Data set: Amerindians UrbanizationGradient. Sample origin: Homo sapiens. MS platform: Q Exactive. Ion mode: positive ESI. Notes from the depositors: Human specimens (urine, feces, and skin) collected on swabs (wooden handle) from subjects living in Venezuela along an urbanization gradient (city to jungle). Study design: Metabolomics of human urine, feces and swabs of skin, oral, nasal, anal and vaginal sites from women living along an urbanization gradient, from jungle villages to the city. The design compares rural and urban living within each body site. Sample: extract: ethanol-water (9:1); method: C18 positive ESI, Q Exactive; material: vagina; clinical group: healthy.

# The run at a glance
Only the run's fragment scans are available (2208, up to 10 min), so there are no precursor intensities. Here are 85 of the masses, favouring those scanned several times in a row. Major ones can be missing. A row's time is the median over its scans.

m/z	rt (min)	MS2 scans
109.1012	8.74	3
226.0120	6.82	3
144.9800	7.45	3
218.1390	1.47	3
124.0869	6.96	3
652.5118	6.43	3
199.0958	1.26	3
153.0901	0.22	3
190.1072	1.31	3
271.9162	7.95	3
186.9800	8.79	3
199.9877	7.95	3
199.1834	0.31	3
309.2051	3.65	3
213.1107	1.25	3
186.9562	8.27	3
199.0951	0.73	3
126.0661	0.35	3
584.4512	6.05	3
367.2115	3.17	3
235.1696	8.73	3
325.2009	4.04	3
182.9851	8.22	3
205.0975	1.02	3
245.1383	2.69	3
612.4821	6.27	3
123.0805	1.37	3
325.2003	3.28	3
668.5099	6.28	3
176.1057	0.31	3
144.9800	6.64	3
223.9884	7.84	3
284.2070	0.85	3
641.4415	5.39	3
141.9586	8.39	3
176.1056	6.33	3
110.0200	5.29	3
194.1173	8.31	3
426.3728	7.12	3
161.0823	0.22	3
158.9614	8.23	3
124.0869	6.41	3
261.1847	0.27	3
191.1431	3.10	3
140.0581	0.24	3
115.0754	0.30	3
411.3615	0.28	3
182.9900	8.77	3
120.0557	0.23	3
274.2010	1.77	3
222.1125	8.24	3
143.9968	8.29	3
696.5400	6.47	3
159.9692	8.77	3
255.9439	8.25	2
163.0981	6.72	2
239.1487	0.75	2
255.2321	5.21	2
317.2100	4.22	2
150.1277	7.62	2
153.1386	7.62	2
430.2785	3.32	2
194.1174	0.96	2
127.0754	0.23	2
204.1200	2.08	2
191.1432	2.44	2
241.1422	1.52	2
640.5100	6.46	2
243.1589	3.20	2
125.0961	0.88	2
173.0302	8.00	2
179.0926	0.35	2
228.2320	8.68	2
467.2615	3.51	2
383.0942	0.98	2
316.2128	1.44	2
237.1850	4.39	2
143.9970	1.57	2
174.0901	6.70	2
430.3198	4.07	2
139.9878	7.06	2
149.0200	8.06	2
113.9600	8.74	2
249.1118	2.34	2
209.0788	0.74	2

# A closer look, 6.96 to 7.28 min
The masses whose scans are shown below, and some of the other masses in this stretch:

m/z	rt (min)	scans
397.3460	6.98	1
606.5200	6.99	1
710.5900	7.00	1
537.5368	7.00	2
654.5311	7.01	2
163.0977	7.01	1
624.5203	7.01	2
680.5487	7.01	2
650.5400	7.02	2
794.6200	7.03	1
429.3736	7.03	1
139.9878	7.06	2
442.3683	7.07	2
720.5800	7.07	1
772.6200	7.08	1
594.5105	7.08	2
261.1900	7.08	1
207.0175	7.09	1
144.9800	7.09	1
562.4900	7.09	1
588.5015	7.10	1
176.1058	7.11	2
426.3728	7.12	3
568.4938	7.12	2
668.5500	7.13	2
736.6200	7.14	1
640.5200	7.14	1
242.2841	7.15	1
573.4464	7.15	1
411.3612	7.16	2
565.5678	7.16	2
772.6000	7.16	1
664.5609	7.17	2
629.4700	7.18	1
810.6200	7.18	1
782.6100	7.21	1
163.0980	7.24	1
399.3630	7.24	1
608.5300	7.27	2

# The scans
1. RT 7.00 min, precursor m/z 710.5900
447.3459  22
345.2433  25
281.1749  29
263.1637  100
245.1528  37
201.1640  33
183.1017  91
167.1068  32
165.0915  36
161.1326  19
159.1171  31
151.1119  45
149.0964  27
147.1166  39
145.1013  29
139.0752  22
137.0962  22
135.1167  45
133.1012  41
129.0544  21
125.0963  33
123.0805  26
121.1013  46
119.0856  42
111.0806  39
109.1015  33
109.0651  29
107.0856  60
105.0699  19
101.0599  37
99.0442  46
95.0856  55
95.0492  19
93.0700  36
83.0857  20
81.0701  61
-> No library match. Formula candidates: C42H80NO7+, score 0.32. Small ions: 161.1326 C12H17+, 159.1171 C12H15+, 147.1166 C11H15+, 145.1013 C11H13+, 119.0856 C9H11+, 109.1015 C8H13+, 107.0856 C8H11+, 105.0699 C8H9+, 95.0856 C7H11+, 93.0700 C7H9+, 83.0857 C6H11+, 81.0701 C6H9+.

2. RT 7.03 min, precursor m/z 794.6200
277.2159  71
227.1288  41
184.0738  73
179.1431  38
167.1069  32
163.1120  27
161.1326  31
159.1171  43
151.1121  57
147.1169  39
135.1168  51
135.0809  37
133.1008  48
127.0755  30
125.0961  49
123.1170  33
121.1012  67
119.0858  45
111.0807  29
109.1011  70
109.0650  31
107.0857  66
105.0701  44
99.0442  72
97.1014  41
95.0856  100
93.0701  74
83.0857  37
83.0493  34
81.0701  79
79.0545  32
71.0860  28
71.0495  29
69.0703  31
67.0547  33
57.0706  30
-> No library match. No formula scored well. Small ions: 161.1326 C12H17+, 159.1171 C12H15+, 147.1169 C11H15+, 123.1170 C9H15+, 119.0858 C9H11+, 109.1011 C8H13+, 107.0857 C8H11+, 105.0701 C8H9+, 97.1014 C7H13+, 95.0856 C7H11+, 93.0701 C7H9+, 83.0857 C6H11+, 81.0701 C6H9+, 79.0545 C6H7+, 71.0860 C5H11+, 71.0495 C4H7O+, 69.0703 C5H9+, 67.0547 C5H7+, 57.0706 C4H9+.

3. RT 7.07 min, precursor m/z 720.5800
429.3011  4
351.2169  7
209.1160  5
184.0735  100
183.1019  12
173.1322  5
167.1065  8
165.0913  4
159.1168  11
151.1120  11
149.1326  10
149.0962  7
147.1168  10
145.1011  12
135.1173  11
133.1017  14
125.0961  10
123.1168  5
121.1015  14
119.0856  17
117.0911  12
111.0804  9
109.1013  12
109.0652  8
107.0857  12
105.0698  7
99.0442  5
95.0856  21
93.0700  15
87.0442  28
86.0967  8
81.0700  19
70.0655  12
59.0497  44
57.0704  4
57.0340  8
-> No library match. No formula scored well. Small ions: 159.1168 C12H15+, 149.1326 C11H17+, 147.1168 C11H15+, 145.1011 C11H13+, 119.0856 C9H11+, 109.1013 C8H13+, 107.0857 C8H11+, 105.0698 C8H9+, 95.0856 C7H11+, 93.0700 C7H9+, 87.0442 C4H7O2+, 86.0967 C5H12N+, 81.0700 C6H9+, 70.0655 C4H8N+, 59.0497 C3H7O+, 57.0340 C3H5O+.

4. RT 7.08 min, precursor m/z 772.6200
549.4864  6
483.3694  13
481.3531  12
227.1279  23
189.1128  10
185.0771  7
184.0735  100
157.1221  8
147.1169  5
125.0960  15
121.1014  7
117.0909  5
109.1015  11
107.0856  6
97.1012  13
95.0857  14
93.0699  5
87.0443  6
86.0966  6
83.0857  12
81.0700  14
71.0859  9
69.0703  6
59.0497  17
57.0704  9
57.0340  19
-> ether phosphatidylcholine; PC O-36:2; C44H86NO7P; [M+H]+.
Assigned peaks:
  57.0340 C3H5O+
  57.0704 C4H9+
  59.0497 C3H7O+
  69.0703 C5H9+
  71.0859 C5H11+
  81.0700 C6H9+
  83.0857 C6H11+
  86.0966 C5H12N+
  87.0443 C4H7O2+
  93.0699 C7H9+
  95.0857 C7H11+
  97.1012 C7H13+
  107.0856 C8H11+
  109.1015 C8H13+
  117.0909 C6H13O2+
  147.1169 C11H15+
  157.1221 C9H17O2+
  184.0735 C5H15NO4P+
  189.1128 C9H17O4+
  227.1279 C12H19O4+
  549.4864 C35H65O4+

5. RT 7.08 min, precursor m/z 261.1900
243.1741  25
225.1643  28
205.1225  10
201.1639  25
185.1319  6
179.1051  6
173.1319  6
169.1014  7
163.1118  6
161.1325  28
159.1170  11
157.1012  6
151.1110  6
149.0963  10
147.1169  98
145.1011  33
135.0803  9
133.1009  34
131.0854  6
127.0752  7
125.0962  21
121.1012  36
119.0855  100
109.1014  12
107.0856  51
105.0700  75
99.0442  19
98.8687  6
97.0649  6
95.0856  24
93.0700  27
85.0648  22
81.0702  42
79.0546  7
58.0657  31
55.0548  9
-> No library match. No formula scored well. Small ions: 58.0657 C3H8N+, 55.0548 C4H7+.

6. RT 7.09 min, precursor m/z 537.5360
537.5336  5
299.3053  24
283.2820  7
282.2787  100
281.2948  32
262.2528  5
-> Tentatively N-[2-(hexadecanoylamino)ethyl]hexadecanamide, CCCCCCCCCCCCCCCC(=O)NCCNC(=O)CCCCCCCCCCCCCCC or a related isomer (C34H68N2O2, [M+H]+). (p = 0.68).
Assigned peaks:
  262.2528 C18H32N+
  281.2948 C18H37N2+
  282.2787 C18H36NO+
  299.3053 C18H39N2O+
  537.5336 precursor

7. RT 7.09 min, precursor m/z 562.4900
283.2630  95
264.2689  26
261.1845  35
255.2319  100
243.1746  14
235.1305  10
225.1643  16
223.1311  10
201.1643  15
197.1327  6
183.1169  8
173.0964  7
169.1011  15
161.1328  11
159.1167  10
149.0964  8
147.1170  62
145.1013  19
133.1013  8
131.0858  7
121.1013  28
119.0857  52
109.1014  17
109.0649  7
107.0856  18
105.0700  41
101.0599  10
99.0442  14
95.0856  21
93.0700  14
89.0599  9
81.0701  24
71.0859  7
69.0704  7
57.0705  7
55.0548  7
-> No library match. No formula scored well. Small ions: 169.1011 C13H13+, 161.1328 C12H17+, 159.1167 C12H15+, 147.1170 C11H15+, 145.1013 C11H13+, 131.0858 C10H11+, 119.0857 C9H11+, 109.1014 C8H13+, 107.0856 C8H11+, 105.0700 C8H9+, 95.0856 C7H11+, 93.0700 C7H9+, 89.0599 C4H9O2+, 81.0701 C6H9+, 71.0859 C5H11+, 69.0704 C5H9+, 57.0705 C4H9+, 55.0548 C4H7+.

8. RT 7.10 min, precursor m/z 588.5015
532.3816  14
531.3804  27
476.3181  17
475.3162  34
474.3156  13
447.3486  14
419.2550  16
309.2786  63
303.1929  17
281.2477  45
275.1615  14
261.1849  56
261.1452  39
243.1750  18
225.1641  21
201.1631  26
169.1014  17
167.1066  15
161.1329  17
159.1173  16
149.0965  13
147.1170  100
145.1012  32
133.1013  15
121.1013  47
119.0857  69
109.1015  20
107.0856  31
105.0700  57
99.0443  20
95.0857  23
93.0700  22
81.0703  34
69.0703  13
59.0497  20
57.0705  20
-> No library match. Formula candidates: C37H66NO4+, score 0.34; C34H70NO4S+, score 0.08. Small ions: 169.1014 C13H13+, 161.1329 C12H17+, 159.1173 C12H15+, 147.1170 C11H15+, 145.1012 C11H13+, 119.0857 C9H11+, 109.1015 C8H13+, 107.0856 C8H11+, 105.0700 C8H9+, 95.0857 C7H11+, 93.0700 C7H9+, 81.0703 C6H9+, 69.0703 C5H9+, 59.0497 C3H7O+, 57.0705 C4H9+.

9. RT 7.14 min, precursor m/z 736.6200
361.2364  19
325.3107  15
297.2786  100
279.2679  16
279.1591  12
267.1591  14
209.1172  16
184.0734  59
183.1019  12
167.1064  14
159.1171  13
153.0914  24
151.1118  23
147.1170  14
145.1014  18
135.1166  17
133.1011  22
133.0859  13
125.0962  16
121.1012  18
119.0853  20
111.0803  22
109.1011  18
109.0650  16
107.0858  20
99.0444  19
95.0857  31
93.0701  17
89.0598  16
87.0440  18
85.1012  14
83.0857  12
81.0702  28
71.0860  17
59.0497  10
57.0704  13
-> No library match. No formula scored well. Small ions: 159.1171 C12H15+, 147.1170 C11H15+, 145.1014 C11H13+, 119.0853 C9H11+, 109.1011 C8H13+, 107.0858 C8H11+, 95.0857 C7H11+, 93.0701 C7H9+, 89.0598 C4H9O2+, 87.0440 C4H7O2+, 85.1012 C6H13+, 83.0857 C6H11+, 81.0702 C6H9+, 71.0860 C5H11+, 59.0497 C3H7O+, 57.0704 C4H9+. Commonly read as 89.0598 (polyethylene glycol unit), though other structures fit.

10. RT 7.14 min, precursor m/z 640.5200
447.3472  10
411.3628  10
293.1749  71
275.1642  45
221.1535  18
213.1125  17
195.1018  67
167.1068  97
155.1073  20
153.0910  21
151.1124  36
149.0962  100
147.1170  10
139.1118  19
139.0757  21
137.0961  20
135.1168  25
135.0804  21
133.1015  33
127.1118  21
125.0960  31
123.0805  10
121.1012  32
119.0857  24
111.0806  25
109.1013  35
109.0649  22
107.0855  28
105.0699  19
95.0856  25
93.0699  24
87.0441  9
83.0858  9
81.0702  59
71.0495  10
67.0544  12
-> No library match. No formula scored well. Small ions: 155.1073 C9H15O2+, 151.1124 C10H15O+, 147.1170 C11H15+, 119.0857 C9H11+, 109.1013 C8H13+, 107.0855 C8H11+, 105.0699 C8H9+, 95.0856 C7H11+, 93.0699 C7H9+, 87.0441 C4H7O2+, 83.0858 C6H11+, 81.0702 C6H9+, 67.0544 C5H7+.

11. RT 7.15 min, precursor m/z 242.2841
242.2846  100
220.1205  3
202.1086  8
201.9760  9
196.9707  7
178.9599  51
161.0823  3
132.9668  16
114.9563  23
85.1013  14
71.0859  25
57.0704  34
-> Ion formula C16H36N+; adduct and structure open.

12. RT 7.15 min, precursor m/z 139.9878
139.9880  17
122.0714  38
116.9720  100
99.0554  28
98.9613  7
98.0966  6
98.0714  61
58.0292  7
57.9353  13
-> Likely inorganic or metal-containing ion. A better scan would help confirm this. (p = 0.78)

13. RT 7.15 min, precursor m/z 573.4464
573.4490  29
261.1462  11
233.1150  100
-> Ion formula probably C34H62NaO5+. Another ion of the same compound would help confirm this. (p = 0.65).
Assigned peaks:
  233.1150 C12H18NaO3+
  261.1462 C14H22NaO3+
  573.4490 precursor

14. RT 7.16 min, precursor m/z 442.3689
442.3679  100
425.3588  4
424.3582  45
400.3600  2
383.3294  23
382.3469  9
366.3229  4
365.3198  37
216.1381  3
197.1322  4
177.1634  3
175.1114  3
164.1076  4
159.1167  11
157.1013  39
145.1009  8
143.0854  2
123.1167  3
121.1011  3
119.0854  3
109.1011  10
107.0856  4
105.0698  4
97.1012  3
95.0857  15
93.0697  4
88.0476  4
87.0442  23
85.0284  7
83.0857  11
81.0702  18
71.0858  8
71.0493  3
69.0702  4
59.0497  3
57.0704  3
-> Ion formula C29H48NO2+; adduct and structure open. (p = 0.92).
Assigned peaks:
  57.0704 C4H9+
  59.0497 C3H7O+
  69.0702 C5H9+
  71.0493 C4H7O+
  71.0858 C5H11+
  81.0702 C6H9+
  83.0857 C6H11+
  85.0284 C4H5O2+
  87.0442 C4H7O2+
  93.0697 C7H9+
  95.0857 C7H11+
  97.1012 C7H13+
  105.0698 C8H9+
  107.0856 C8H11+
  109.1011 C8H13+
  119.0854 C9H11+
  123.1167 C9H15+
  143.0854 C11H11+
  145.1009 C11H13+
  157.1013 C12H13+
  159.1167 C12H15+
  164.1076 C10H14NO+
  175.1114 C12H15O+
  177.1634 C13H21+
  197.1322 C15H17+
  216.1381 C14H18NO+
  365.3198 C27H41+
  382.3469 C27H44N+
  383.3294 C27H43O+
  400.3600 C27H46NO+
  424.3582 C29H46NO+
  442.3679 precursor

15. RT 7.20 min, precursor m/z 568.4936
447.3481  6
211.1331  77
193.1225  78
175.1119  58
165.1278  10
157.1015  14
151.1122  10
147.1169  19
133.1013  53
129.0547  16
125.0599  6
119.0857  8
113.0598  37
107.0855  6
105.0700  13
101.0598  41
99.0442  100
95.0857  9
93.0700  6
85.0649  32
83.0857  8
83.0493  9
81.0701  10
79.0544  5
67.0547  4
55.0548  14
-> Ion formula C34H66NO5+; adduct and structure open. A better scan would help confirm this. (p = 0.95).
Assigned peaks:
  55.0548 C4H7+
  67.0547 C5H7+
  79.0544 C6H7+
  81.0701 C6H9+
  83.0493 C5H7O+
  83.0857 C6H11+
  85.0649 C5H9O+
  93.0700 C7H9+
  95.0857 C7H11+
  99.0442 C5H7O2+
  101.0598 C5H9O2+
  105.0700 C8H9+
  107.0855 C8H11+
  113.0598 C6H9O2+
  119.0857 C9H11+
  125.0599 C7H9O2+
  129.0547 C6H9O3+
  147.1169 C11H15+
  151.1122 C10H15O+
  157.1015 C12H13+
  165.1278 C11H17O+
  175.1119 C12H15O+
  193.1225 C12H17O2+
  211.1331 C12H19O3+

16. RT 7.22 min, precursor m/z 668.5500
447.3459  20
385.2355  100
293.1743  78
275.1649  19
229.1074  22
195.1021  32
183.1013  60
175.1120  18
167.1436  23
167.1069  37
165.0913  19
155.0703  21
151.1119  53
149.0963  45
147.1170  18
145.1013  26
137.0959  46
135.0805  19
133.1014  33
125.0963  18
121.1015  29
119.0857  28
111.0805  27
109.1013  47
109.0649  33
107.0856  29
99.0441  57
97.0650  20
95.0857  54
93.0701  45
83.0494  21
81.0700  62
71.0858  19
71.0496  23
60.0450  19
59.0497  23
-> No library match. Formula candidates: C39H74NO7+, score 0.11. Small ions: 147.1170 C11H15+, 145.1013 C11H13+, 119.0857 C9H11+, 109.1013 C8H13+, 107.0856 C8H11+, 95.0857 C7H11+, 93.0701 C7H9+, 81.0700 C6H9+, 71.0858 C5H11+, 71.0496 C4H7O+, 60.0450 C2H6NO+, 59.0497 C3H7O+.

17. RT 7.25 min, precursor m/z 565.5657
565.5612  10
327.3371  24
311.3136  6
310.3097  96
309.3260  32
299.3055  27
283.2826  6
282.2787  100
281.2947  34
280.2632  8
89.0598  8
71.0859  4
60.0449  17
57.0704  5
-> Likely N-[2-(hexadecanoylamino)ethyl]octadecanamide, CCCCCCCCCCCCCCCCCC(=O)NCCNC(=O)CCCCCCCCCCCCCCC or a close isomer (C36H72N2O2, [M+H]+). (p = 0.73).
Assigned peaks:
  57.0704 C4H9+
  60.0449 C2H6NO+
  71.0859 C5H11+
  280.2632 C18H34NO+
  281.2947 C18H37N2+
  282.2787 C18H36NO+
  299.3055 C18H39N2O+
  309.3260 C20H41N2+
  310.3097 C20H40NO+
  327.3371 C20H43N2O+
  565.5612 precursor

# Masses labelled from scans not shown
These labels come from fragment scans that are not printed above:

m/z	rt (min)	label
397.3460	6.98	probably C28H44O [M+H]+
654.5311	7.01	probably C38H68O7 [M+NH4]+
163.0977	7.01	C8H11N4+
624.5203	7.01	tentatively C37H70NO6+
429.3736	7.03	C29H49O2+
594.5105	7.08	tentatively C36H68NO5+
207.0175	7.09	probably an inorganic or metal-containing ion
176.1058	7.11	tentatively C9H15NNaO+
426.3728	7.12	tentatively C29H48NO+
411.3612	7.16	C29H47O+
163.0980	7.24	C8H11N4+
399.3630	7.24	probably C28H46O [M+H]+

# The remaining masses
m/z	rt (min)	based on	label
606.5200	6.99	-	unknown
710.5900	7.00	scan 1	unknown
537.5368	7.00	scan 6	tentatively N-[2-(hexadecanoylamino)ethyl]hexadecanamide or an isomer, C34H68N2O2 [M+H]+, usually a lab contaminant
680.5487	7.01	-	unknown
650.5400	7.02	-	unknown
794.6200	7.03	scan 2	unknown
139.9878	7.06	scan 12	probably an inorganic or metal-containing ion
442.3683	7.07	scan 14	C29H48NO2+
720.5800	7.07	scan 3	unknown
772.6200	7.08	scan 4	PC O-36:2, C44H86NO7P [M+H]+
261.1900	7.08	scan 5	unknown
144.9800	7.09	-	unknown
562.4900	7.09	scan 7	unknown
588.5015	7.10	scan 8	unknown
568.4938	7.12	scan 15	probably C34H66NO5+
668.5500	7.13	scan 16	unknown
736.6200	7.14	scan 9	unknown
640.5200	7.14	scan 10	unknown
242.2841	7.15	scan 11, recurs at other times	probably C16H36N+ (perhaps background, or a peak's tail)
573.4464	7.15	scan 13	tentatively C34H62NaO5+
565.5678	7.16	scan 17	likely N-[2-(hexadecanoylamino)ethyl]octadecanamide or an isomer, C36H72N2O2 [M+H]+, usually a lab contaminant
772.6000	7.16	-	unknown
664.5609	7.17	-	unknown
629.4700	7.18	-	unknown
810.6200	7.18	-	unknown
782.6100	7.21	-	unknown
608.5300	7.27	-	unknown